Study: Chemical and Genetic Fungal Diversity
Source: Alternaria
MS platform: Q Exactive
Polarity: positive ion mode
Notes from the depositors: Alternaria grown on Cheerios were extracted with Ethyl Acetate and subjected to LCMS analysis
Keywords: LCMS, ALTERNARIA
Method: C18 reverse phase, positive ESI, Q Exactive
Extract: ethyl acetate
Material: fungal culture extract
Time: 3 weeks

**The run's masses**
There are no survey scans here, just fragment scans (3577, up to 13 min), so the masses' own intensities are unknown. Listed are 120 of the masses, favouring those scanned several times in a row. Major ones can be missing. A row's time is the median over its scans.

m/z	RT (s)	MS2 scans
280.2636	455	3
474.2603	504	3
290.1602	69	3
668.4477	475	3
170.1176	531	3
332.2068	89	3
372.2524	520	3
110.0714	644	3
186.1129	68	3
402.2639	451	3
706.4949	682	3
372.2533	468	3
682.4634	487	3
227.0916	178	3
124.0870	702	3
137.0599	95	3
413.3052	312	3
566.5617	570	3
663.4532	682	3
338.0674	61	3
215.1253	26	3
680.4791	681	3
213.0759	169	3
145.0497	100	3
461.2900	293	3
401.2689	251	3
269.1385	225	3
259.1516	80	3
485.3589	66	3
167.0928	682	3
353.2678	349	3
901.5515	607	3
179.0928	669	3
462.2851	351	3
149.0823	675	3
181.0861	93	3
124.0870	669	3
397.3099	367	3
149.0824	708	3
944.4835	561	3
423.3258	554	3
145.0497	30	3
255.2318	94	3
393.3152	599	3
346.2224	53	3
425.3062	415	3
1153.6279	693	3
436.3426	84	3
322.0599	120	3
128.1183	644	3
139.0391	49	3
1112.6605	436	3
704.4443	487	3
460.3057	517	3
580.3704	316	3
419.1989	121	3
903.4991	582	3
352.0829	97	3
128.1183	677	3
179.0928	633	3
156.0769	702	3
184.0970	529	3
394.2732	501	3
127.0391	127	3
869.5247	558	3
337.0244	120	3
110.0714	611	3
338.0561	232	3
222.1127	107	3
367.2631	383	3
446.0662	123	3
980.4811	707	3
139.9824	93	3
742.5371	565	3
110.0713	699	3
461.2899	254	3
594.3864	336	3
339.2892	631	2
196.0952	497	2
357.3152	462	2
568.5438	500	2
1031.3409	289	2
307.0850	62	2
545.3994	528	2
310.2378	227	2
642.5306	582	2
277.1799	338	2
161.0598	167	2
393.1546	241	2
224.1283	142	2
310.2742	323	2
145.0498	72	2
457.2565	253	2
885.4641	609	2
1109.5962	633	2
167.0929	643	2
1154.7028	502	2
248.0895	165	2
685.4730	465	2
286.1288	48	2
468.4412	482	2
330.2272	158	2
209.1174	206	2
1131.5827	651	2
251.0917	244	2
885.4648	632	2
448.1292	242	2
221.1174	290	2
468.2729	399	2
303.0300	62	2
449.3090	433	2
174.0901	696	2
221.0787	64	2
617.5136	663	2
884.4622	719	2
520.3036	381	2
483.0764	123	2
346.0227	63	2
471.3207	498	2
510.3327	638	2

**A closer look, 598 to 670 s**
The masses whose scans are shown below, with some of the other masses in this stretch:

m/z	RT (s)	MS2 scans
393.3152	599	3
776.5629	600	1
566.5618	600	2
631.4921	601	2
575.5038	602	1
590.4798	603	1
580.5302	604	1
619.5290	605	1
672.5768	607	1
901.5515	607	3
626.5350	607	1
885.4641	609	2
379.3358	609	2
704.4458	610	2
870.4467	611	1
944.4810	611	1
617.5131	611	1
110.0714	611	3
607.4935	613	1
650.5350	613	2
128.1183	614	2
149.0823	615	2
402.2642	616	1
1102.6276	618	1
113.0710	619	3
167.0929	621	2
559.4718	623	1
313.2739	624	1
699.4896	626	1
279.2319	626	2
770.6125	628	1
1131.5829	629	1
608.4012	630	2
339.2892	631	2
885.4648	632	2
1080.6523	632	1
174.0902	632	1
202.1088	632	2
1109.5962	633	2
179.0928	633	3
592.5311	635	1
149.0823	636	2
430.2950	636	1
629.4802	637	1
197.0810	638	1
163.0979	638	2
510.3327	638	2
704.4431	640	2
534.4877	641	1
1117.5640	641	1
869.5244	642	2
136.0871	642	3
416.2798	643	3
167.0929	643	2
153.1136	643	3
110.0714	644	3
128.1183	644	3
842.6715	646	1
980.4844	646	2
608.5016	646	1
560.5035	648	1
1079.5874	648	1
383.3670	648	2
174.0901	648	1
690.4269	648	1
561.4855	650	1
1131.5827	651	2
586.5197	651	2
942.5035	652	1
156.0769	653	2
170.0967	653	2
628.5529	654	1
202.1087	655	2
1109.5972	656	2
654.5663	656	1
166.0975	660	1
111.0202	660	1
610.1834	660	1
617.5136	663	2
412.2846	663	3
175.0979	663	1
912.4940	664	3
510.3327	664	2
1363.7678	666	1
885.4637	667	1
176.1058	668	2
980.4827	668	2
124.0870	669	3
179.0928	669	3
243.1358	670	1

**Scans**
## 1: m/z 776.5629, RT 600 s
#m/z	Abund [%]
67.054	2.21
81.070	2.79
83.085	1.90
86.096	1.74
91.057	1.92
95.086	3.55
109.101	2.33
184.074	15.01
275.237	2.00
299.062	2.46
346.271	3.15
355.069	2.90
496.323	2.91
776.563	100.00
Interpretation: Formula only (level 4): ion C45H79NO7P+; adduct uncertain.
Peak formulas, by exact mass: m/z 776.563 C45H79NO7P+ precursor; m/z 275.237 C19H31O+; m/z 184.074 C5H15NO4P+; m/z 109.101 C8H13+; m/z 95.086 C7H11+; m/z 86.096 C5H12N+; m/z 83.085 C6H11+; m/z 81.070 C6H9+; m/z 67.054 C5H7+

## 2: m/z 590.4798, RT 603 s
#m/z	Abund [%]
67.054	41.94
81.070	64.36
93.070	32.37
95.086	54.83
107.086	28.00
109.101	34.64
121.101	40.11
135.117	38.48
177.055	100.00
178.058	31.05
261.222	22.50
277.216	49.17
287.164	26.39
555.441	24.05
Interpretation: Tentative composition C36H64NO5+.
Peak formulas, by exact mass: m/z 555.441 C36H59O4+ (H2O + NH3 lost); m/z 287.164 C18H23O3+; m/z 277.216 C18H29O2+; m/z 261.222 C18H29O+; m/z 177.055 C10H9O3+; m/z 135.117 C10H15+; m/z 121.101 C9H13+; m/z 109.101 C8H13+; m/z 107.086 C8H11+; m/z 95.086 C7H11+; m/z 93.070 C7H9+; m/z 81.070 C6H9+; m/z 67.054 C5H7+

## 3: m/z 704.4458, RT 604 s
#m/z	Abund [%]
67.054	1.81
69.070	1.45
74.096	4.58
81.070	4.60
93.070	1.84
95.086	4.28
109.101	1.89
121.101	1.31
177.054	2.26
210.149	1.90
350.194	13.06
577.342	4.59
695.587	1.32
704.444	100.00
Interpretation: Ion C36H63N3NaO9+, likely [M+Na]+ of C36H63N3O9; structure open. Likely class: Peptidomimetics.
Peak formulas, by exact mass: m/z 704.444 C36H63N3NaO9+ precursor; m/z 210.149 C12H20NO2+; m/z 177.054 C10H9O3+; m/z 121.101 C9H13+; m/z 109.101 C8H13+; m/z 95.086 C7H11+; m/z 93.070 C7H9+; m/z 81.070 C6H9+; m/z 74.096 C4H12N+; m/z 69.070 C5H9+; m/z 67.054 C5H7+
Chance of each structure for C36H63N3O9 [M+Na]+: Enniatin A, CCC(C)C1C(=O)OC(C(C)C)C(=O)N(C)C(C(C)CC)C(=O)OC(C(C)C)C(=O)N(C)C(C(C)CC)C(=O)OC(C(C)C)C(=O)N1C: 12%; not listed: 88%

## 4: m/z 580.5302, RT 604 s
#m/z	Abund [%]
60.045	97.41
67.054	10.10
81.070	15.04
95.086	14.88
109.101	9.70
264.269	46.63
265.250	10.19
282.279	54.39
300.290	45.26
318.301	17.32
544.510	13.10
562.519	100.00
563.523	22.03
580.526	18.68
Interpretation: A weak lead: Cer 36:2;O3, C36H69NO4, [M+H]+.
Peak formulas, by exact mass: m/z 580.526 C36H70NO4+ precursor; m/z 562.519 C36H68NO3+ (H2O lost); m/z 544.510 C36H66NO2+ (2 H2O lost); m/z 318.301 C18H40NO3+; m/z 300.290 C18H38NO2+; m/z 282.279 C18H36NO+; m/z 264.269 C18H34N+; m/z 109.101 C8H13+; m/z 95.086 C7H11+; m/z 81.070 C6H9+; m/z 67.054 C5H7+; m/z 60.045 C2H6NO+

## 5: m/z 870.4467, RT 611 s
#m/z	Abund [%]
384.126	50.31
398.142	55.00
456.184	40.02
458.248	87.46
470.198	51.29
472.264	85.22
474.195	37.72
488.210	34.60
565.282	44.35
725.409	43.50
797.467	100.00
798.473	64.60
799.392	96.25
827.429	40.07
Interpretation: Unknown.

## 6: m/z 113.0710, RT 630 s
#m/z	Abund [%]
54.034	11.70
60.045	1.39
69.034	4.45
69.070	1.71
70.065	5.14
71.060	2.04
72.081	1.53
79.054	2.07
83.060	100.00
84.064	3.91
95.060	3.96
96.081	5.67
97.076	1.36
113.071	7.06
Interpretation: Ion formula C5H9N2O+; adduct and structure open.
Peak formulas, by exact mass: m/z 113.071 C5H9N2O+ precursor; m/z 83.060 C4H7N2+ (CH2O lost); m/z 70.065 C4H8N+ (HNCO lost); m/z 69.034 C4H5O+ (CH4N2 lost); m/z 54.034 C3H4N+ (C2H5NO lost)
Chance of each structure for C5H8N2O [M+H]+: 2H-pyrimidin-1-ylmethanol, OCN1C=CC=NC1: 24%; N#CCCN1COC1 (in silico): 3%; not listed: 73%

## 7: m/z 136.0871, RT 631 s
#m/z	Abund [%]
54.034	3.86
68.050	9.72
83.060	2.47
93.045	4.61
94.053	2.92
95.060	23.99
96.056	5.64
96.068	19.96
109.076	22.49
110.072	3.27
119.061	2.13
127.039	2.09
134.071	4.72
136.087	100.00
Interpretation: Ion formula C7H10N3+; adduct and structure open.
Peak formulas, by exact mass: m/z 136.087 C7H10N3+ precursor; m/z 119.061 C7H7N2+ (NH3 lost); m/z 110.072 C5H8N3+ (C2H2 lost); m/z 109.076 C6H9N2+ (HCN lost); m/z 96.056 C4H6N3+ (C3H4 lost); m/z 95.060 C5H7N2+ (C2H3N lost); m/z 94.053 C5H6N2+•; m/z 93.045 C5H5N2+ (C2H5N lost); m/z 83.060 C4H7N2+ (C3H3N lost); m/z 68.050 C4H6N+ (C3H4N2 lost); m/z 54.034 C3H4N+ (C4H6N2 lost)

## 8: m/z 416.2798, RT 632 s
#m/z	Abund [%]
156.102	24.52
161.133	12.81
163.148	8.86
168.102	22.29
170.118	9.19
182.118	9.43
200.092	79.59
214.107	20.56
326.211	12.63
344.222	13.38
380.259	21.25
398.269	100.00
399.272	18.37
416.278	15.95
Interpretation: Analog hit: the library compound | CCC(C)c1c(O)c(C(=O)C2C3C(C)CC(C)CC3C=CC2C2(C)OC2C)c(O)n1C | [M+H]+ | delta -14.0157 | -CH2. Likely C25H37NO4, observed as [M+H]+. Reads as one CH2 fewer (demethylated form or lower homolog). The scaffold is a hypothesis.
Peak formulas, by exact mass: m/z 416.278 C25H38NO4+ precursor; m/z 398.269 C25H36NO3+ (H2O lost); m/z 380.259 C25H34NO2+ (2 H2O lost); m/z 344.222 C21H30NO3+ (C4H8O lost); m/z 326.211 C21H28NO2+ (C4H10O2 lost); m/z 214.107 C10H16NO4+; m/z 200.092 C9H14NO4+; m/z 182.118 C10H16NO2+; m/z 170.118 C9H16NO2+; m/z 168.102 C9H14NO2+; m/z 163.148 C12H19+; m/z 161.133 C12H17+; m/z 156.102 C8H14NO2+

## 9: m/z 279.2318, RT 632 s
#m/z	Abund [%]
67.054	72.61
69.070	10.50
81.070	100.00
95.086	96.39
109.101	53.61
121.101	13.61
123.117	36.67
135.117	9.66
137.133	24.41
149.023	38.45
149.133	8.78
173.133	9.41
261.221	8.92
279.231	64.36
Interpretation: Ion formula C18H31O2+; adduct and structure open. Likely class: Fatty Acyls.
Peak formulas, by exact mass: m/z 279.231 C18H31O2+ precursor; m/z 261.221 C18H29O+ (H2O lost); m/z 149.133 C11H17+; m/z 137.133 C10H17+; m/z 135.117 C10H15+; m/z 123.117 C9H15+; m/z 121.101 C9H13+; m/z 109.101 C8H13+; m/z 95.086 C7H11+; m/z 81.070 C6H9+; m/z 69.070 C5H9+; m/z 67.054 C5H7+

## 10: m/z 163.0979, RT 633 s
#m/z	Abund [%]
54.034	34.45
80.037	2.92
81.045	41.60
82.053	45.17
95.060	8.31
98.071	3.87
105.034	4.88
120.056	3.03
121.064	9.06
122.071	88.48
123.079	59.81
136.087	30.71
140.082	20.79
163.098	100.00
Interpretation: Ion formula C8H11N4+; adduct and structure open.
Peak formulas, by exact mass: m/z 163.098 C8H11N4+ precursor; m/z 136.087 C7H10N3+ (HCN lost); m/z 123.079 C6H9N3+•; m/z 122.071 C6H8N3+ (C2H3N lost); m/z 121.064 C6H7N3+•; m/z 98.071 C4H8N3+ (C4H3N lost); m/z 95.060 C5H7N2+ (C3H4N2 lost); m/z 81.045 C4H5N2+ (C4H6N2 lost); m/z 54.034 C3H4N+

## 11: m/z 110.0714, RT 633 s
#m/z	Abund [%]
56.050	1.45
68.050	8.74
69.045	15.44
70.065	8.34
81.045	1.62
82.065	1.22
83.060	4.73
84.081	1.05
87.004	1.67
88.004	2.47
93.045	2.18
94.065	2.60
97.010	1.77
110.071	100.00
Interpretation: Ion formula C5H8N3+; adduct and structure open.
Peak formulas, by exact mass: m/z 110.071 C5H8N3+ precursor; m/z 93.045 C5H5N2+ (NH3 lost); m/z 83.060 C4H7N2+ (HCN lost); m/z 81.045 C4H5N2+ (CH3N lost); m/z 70.065 C4H8N+ (CN2 lost); m/z 69.045 C3H5N2+ (C2H3N lost); m/z 68.050 C4H6N+ (CH2N2 lost); m/z 56.050 C3H6N+ (C2H2N2 lost)

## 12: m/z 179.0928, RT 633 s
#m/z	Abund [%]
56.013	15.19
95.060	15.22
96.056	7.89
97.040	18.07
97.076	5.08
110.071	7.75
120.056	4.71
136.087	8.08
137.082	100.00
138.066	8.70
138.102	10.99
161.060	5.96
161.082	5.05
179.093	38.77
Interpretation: Ion formula C8H11N4O+; adduct and structure open.
Peak formulas, by exact mass: m/z 179.093 C8H11N4O+ precursor; m/z 161.082 C8H9N4+ (H2O lost); m/z 138.066 C6H8N3O+ (C2H3N lost); m/z 137.082 C6H9N4+ (C2H2O lost); m/z 136.087 C7H10N3+ (HNCO lost); m/z 120.056 C6H6N3+ (C2H5NO lost); m/z 110.071 C5H8N3+ (C3H3NO lost); m/z 97.076 C5H9N2+ (C3H2N2O lost); m/z 97.040 C4H5N2O+ (C4H6N2 lost); m/z 96.056 C4H6N3+ (C4H5NO lost); m/z 95.060 C5H7N2+ (C3H4N2O lost); m/z 56.013 C2H2NO+
Chance of each structure for C8H10N4O [M+H]+: 5-methyl-3-[(5-methylpyrazol-1-yl)methyl]-1,2,4-oxadiazole, Cc1nc(Cn2nccc2C)no1: 15%; 5-methyl-3-[(3-methylpyrazol-1-yl)methyl]-1,2,4-oxadiazole, Cc1ccn(Cc2noc(C)n2)n1: 5%; not listed: 80%

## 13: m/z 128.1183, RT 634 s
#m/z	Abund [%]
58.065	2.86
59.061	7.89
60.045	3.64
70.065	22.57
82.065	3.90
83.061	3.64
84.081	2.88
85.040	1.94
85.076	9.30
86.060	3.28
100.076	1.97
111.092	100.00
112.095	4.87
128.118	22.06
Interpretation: Ion formula C6H14N3+; adduct and structure open.
Peak formulas, by exact mass: m/z 128.118 C6H14N3+ precursor; m/z 111.092 C6H11N2+ (NH3 lost); m/z 85.076 C4H9N2+ (C2H5N lost); m/z 70.065 C4H8N+ (C2H6N2 lost); m/z 59.061 C2H7N2+ (C4H7N lost)
Chance of each structure for C6H13N3 [M+H]+: 2-(2-methyl-4,5-dihydroimidazol-1-yl)ethanamine, CC1=NCCN1CCN: 10%; not listed: 90%

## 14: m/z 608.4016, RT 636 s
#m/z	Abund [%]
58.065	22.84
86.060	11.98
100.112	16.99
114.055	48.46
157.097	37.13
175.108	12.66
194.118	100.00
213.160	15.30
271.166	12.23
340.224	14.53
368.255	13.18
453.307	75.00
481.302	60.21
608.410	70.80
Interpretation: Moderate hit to cyclo[N(Me)Ala-bAla-D-OLeu-Pro-Ile-N(Me)Ile], CCC(C)C1NC(=O)C2CCCN2C(=O)C(CC(C)C)OC(=O)CCNC(=O)C(C)N(C)C(=O)C(C(C)CC)N(C)C1=O; C31H53N5O7 as [M+H]+. The formula is firmer than the structure. Belongs to Organic acids and derivatives > Peptidomimetics.
Peak formulas, by exact mass: m/z 481.302 C24H41N4O6+; m/z 453.307 C23H41N4O5+; m/z 368.255 C19H34N3O4+; m/z 340.224 C17H30N3O4+; m/z 271.166 C13H23N2O4+; m/z 194.118 C11H16NO2+; m/z 175.108 C7H15N2O3+; m/z 157.097 C7H13N2O2+; m/z 114.055 C5H8NO2+; m/z 100.112 C6H14N+; m/z 86.060 C4H8NO+; m/z 58.065 C3H8N+

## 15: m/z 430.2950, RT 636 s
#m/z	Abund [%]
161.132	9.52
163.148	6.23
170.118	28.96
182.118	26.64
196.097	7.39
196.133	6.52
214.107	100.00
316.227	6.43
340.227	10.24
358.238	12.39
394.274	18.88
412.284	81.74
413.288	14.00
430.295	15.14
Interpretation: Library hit: CCC(C)c1c(O)c(C(=O)C2C3C(C)CC(C)CC3C=CC2C2(C)OC2C)c(O)n1C; C26H39NO4; [M+H]+.
Peak formulas, by exact mass: m/z 430.295 C26H40NO4+ precursor; m/z 412.284 C26H38NO3+ (H2O lost); m/z 394.274 C26H36NO2+ (2 H2O lost); m/z 358.238 C22H32NO3+ (C4H8O lost); m/z 340.227 C22H30NO2+ (C4H10O2 lost); m/z 316.227 C20H30NO2+; m/z 214.107 C10H16NO4+; m/z 196.133 C11H18NO2+; m/z 196.097 C10H14NO3+; m/z 182.118 C10H16NO2+; m/z 170.118 C9H16NO2+; m/z 163.148 C12H19+; m/z 161.132 C12H17+

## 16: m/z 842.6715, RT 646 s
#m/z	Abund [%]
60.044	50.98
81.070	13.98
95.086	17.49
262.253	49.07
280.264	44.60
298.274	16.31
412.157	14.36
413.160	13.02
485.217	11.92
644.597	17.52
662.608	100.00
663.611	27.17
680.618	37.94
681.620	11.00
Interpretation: Likely the lipid HexCer 42:2;O4 (C48H91NO10, [M+H]+).
Peak formulas, by exact mass: m/z 680.618 C42H82NO5+; m/z 662.608 C42H80NO4+; m/z 644.597 C42H78NO3+; m/z 298.274 C18H36NO2+; m/z 280.264 C18H34NO+; m/z 262.253 C18H32N+; m/z 95.086 C7H11+; m/z 81.070 C6H9+; m/z 60.044 C2H6NO+

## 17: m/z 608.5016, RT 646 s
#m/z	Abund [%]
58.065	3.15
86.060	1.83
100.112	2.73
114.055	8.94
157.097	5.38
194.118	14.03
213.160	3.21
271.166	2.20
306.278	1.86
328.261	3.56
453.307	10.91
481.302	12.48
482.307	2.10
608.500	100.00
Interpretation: Tentative composition C38H67NNaO3+.

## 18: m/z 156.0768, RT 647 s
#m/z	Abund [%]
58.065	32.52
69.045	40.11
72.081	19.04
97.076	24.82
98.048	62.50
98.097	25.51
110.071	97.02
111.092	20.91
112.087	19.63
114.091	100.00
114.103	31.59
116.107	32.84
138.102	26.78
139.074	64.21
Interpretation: Ion formula C6H10N3O2+; adduct and structure open.
Peak formulas, by exact mass: m/z 139.074 C6H9N3O+•; m/z 112.087 C5H10N3+ (CO2 lost); m/z 110.071 C5H8N3+ (CH2O2 lost); m/z 97.076 C5H9N2+ (CHNO2 lost); m/z 72.081 C4H10N+ (C2N2O2 lost); m/z 69.045 C3H5N2+ (C3H5NO2 lost); m/z 58.065 C3H8N+ (C3H2N2O2 lost)

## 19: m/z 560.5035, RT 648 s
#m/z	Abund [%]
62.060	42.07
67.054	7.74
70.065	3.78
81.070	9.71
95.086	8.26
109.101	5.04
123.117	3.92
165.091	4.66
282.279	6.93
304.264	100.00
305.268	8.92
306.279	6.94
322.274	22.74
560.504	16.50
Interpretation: A weak lead: Cer 34:1;O2, C34H67NO3, [M+Na]+. Another ion of the same compound would help confirm this.
Peak formulas, by exact mass: m/z 560.504 C34H67NNaO3+ precursor; m/z 322.274 C20H36NO2+; m/z 306.279 C20H36NO+; m/z 304.264 C20H34NO+; m/z 282.279 C18H36NO+; m/z 165.091 C10H13O2+; m/z 109.101 C8H13+; m/z 95.086 C7H11+; m/z 81.070 C6H9+; m/z 67.054 C5H7+; m/z 62.060 C2H8NO+

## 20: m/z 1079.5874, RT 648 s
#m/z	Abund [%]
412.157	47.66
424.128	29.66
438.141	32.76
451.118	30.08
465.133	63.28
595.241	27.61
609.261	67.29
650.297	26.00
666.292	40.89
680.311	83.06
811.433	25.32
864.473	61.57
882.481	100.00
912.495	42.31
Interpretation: Tentative composition C51H83N8O17+.
Peak formulas, by exact mass: m/z 882.481 C41H68N7O14+

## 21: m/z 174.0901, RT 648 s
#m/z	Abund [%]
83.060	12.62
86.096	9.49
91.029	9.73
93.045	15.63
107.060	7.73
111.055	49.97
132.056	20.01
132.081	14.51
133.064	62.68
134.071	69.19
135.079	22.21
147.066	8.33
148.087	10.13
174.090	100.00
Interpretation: Small ions: 147.066 C7H7N4+, 134.071 C7H8N3+, 132.081 C9H10N+, 132.056 C7H6N3+, 107.060 C6H7N2+, 86.096 C5H12N+.

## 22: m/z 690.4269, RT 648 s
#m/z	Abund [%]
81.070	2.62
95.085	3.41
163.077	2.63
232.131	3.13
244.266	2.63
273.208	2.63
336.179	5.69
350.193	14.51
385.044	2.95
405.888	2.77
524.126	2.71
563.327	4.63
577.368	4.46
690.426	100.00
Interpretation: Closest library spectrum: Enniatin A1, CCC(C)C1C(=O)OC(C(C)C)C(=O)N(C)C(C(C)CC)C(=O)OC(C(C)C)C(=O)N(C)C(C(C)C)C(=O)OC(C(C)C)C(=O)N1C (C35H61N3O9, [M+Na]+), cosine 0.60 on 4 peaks; too weak to name it. Small ions: 95.085 C7H11+, 81.070 C6H9+.

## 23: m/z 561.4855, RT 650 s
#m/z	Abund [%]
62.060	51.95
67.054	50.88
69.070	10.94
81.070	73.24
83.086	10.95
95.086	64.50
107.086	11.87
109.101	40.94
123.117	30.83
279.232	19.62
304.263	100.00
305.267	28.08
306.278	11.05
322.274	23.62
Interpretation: Tentative composition C36H65O4+. A better scan would help confirm this.
Peak formulas, by exact mass: m/z 279.232 C18H31O2+; m/z 123.117 C9H15+; m/z 109.101 C8H13+; m/z 107.086 C8H11+; m/z 95.086 C7H11+; m/z 83.086 C6H11+; m/z 81.070 C6H9+; m/z 69.070 C5H9+; m/z 67.054 C5H7+

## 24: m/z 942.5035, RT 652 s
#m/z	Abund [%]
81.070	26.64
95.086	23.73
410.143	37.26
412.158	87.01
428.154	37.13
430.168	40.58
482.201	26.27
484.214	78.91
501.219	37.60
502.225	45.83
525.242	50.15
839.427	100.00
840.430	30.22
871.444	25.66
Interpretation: Small ions: 95.086 C7H11+, 81.070 C6H9+.

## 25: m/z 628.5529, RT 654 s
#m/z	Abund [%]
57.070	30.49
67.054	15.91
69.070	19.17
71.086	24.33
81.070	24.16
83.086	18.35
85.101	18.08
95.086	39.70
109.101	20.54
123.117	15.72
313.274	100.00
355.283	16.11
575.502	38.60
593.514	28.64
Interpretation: Tentative composition C37H74NO6+.
Peak formulas, by exact mass: m/z 593.514 C37H69O5+ (H2O + NH3 lost); m/z 575.502 C37H67O4+ (2 H2O + NH3 lost); m/z 313.274 C19H37O3+; m/z 123.117 C9H15+; m/z 109.101 C8H13+; m/z 95.086 C7H11+; m/z 85.101 C6H13+; m/z 83.086 C6H11+; m/z 81.070 C6H9+; m/z 71.086 C5H11+; m/z 69.070 C5H9+; m/z 67.054 C5H7+; m/z 57.070 C4H9+

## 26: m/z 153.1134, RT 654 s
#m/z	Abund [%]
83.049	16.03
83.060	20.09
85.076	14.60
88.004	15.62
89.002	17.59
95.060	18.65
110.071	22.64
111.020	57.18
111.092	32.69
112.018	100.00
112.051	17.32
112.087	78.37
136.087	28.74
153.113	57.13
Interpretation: Ion formula C7H13N4+; adduct and structure open.
Peak formulas, by exact mass: m/z 153.113 C7H13N4+ precursor; m/z 136.087 C7H10N3+ (NH3 lost); m/z 112.087 C5H10N3+ (C2H3N lost); m/z 111.092 C6H11N2+ (CH2N2 lost); m/z 110.071 C5H8N3+ (C2H5N lost); m/z 95.060 C5H7N2+ (C2H6N2 lost); m/z 85.076 C4H9N2+ (C3H4N2 lost); m/z 83.060 C4H7N2+ (C3H6N2 lost)

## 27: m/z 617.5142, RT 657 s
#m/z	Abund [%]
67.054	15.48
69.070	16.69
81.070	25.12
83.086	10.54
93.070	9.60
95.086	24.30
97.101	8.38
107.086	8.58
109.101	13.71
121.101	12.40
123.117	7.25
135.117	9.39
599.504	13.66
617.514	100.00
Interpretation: Tentative composition C39H69O5+.
Peak formulas, by exact mass: m/z 617.514 C39H69O5+ precursor; m/z 599.504 C39H67O4+ (H2O lost); m/z 135.117 C10H15+; m/z 123.117 C9H15+; m/z 121.101 C9H13+; m/z 109.101 C8H13+; m/z 107.086 C8H11+; m/z 97.101 C7H13+; m/z 95.086 C7H11+; m/z 93.070 C7H9+; m/z 83.086 C6H11+; m/z 81.070 C6H9+; m/z 69.070 C5H9+; m/z 67.054 C5H7+

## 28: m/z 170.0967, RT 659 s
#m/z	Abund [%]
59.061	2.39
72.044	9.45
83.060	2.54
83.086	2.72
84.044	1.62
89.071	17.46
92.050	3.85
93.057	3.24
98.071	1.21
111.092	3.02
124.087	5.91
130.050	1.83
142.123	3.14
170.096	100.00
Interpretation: Tentative composition C12H12N+.

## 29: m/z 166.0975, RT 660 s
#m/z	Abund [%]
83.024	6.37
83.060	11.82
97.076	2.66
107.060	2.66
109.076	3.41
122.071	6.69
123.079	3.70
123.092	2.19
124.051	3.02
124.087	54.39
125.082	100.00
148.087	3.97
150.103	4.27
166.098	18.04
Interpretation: Ion C8H12N3O+, likely [M+H]+ of C8H11N3O; structure open.

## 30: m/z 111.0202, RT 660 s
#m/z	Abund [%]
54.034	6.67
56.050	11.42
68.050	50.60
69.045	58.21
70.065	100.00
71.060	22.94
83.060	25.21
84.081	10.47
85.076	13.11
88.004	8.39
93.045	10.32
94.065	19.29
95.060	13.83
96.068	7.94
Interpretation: Unassigned.

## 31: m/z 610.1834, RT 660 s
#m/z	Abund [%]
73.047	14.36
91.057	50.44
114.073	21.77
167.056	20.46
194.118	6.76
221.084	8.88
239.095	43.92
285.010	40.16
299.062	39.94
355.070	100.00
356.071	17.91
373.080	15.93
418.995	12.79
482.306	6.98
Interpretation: Reads as siloxane background ion.

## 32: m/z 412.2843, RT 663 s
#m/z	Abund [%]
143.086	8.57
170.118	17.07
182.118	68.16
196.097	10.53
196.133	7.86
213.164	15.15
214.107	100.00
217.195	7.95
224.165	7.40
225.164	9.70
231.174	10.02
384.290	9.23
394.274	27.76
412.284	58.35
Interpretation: Ion formula C26H38NO3+; adduct and structure open. Likely class: Prenol lipids.
Peak formulas, by exact mass: m/z 412.284 C26H38NO3+ precursor; m/z 394.274 C26H36NO2+ (H2O lost); m/z 384.290 C25H38NO2+ (CO lost); m/z 231.174 C16H23O+; m/z 225.164 C17H21+; m/z 224.165 C13H22NO2+; m/z 217.195 C16H25+; m/z 213.164 C16H21+; m/z 196.133 C11H18NO2+; m/z 196.097 C10H14NO3+; m/z 182.118 C10H16NO2+; m/z 170.118 C9H16NO2+; m/z 143.086 C11H11+

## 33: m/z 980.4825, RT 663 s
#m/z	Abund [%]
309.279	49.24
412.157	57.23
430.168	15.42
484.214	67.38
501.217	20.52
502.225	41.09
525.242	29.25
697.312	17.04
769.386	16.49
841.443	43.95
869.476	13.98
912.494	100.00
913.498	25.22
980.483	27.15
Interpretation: Unknown.

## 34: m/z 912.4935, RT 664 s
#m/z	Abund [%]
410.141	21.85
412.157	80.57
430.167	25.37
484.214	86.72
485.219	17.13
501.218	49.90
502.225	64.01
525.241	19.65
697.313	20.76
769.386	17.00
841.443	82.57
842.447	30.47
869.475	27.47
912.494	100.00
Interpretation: Unknown.

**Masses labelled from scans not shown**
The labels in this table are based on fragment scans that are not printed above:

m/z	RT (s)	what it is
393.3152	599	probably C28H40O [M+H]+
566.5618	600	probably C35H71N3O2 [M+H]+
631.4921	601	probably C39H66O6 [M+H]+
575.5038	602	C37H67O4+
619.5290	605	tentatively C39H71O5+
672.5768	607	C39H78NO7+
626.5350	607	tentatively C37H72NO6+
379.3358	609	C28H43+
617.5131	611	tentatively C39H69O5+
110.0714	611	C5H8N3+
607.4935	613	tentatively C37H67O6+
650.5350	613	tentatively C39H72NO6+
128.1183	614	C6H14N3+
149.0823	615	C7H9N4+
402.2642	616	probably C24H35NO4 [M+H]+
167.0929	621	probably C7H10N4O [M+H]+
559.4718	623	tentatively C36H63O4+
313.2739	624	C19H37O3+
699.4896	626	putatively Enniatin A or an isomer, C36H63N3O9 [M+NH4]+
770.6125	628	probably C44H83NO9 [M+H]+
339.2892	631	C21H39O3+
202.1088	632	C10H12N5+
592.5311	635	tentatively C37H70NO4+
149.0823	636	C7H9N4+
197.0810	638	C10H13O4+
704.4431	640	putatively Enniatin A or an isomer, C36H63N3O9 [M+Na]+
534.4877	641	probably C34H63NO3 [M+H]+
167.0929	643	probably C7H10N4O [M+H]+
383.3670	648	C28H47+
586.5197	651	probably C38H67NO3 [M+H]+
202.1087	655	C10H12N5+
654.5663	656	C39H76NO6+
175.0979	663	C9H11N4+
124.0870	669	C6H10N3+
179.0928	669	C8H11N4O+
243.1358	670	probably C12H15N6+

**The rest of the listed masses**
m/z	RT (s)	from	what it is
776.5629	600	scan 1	C45H79NO7P+
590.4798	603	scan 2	tentatively C36H64NO5+
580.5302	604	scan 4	tentatively Cer 36:2;O3, C36H69NO4 [M+H]+
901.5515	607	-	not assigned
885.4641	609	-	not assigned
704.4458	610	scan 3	probably C36H63N3O9 [M+Na]+
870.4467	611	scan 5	not assigned
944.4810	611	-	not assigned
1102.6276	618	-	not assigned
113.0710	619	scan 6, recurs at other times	C5H9N2O+ (perhaps background, or a peak's tail)
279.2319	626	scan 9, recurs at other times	C18H31O2+ (perhaps background, or a peak's tail)
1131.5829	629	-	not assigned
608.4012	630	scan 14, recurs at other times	tentatively cyclo[N(Me)Ala-bAla-D-OLeu-Pro-Ile-N(Me)Ile] or an isomer, C31H53N5O7 [M+H]+ (perhaps background, or a peak's tail)
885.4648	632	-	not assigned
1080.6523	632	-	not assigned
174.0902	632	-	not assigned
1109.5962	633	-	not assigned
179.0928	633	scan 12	C8H11N4O+
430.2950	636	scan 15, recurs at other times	putatively CCC(C)c1c(O)c(C(=O)C2C3C(C)CC(C)CC3C=CC2C2(C)OC2C)c(O)n1C, C26H39NO4 [M+H]+ (perhaps background, or a peak's tail)
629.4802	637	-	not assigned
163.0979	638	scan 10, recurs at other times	C8H11N4+ (perhaps background, or a peak's tail)
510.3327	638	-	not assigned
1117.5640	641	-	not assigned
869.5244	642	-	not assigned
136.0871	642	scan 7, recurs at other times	C7H10N3+ (perhaps background, or a peak's tail)
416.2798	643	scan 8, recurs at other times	probably C25H37NO4 [M+H]+ (perhaps background, or a peak's tail)
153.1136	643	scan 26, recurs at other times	C7H13N4+ (perhaps background, or a peak's tail)
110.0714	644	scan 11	C5H8N3+
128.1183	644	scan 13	C6H14N3+
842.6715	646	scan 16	likely HexCer 42:2;O4, C48H91NO10 [M+H]+
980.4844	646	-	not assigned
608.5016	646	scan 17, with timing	probably [M+Na]+ of the molecule that gives 586.5197 (C38H67NO3)
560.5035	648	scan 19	tentatively Cer 34:1;O2, C34H67NO3 [M+Na]+
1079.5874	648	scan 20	tentatively C51H83N8O17+
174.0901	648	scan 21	not assigned
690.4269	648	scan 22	not assigned
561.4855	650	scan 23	tentatively C36H65O4+
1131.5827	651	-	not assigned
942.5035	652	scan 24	not assigned
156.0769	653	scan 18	C6H10N3O2+
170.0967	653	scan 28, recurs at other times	tentatively C12H12N+ (perhaps background, or a peak's tail)
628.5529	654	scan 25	tentatively C37H74NO6+
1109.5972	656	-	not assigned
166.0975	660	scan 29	probably C8H11N3O [M+H]+
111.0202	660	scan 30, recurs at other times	not assigned (perhaps background, or a peak's tail)
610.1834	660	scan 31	probably a siloxane background ion
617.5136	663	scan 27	tentatively C39H69O5+
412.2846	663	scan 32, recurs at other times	C26H38NO3+ (perhaps background, or a peak's tail)
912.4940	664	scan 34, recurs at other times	not assigned (perhaps background, or a peak's tail)
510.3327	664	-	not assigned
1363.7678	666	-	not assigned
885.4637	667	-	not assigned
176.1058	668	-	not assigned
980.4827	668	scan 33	not assigned

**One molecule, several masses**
- At 651 s, 2 masses probably come from one molecule, C38H67NO3: 586.5197 [M+H]+ and 608.5016 [M+Na]+.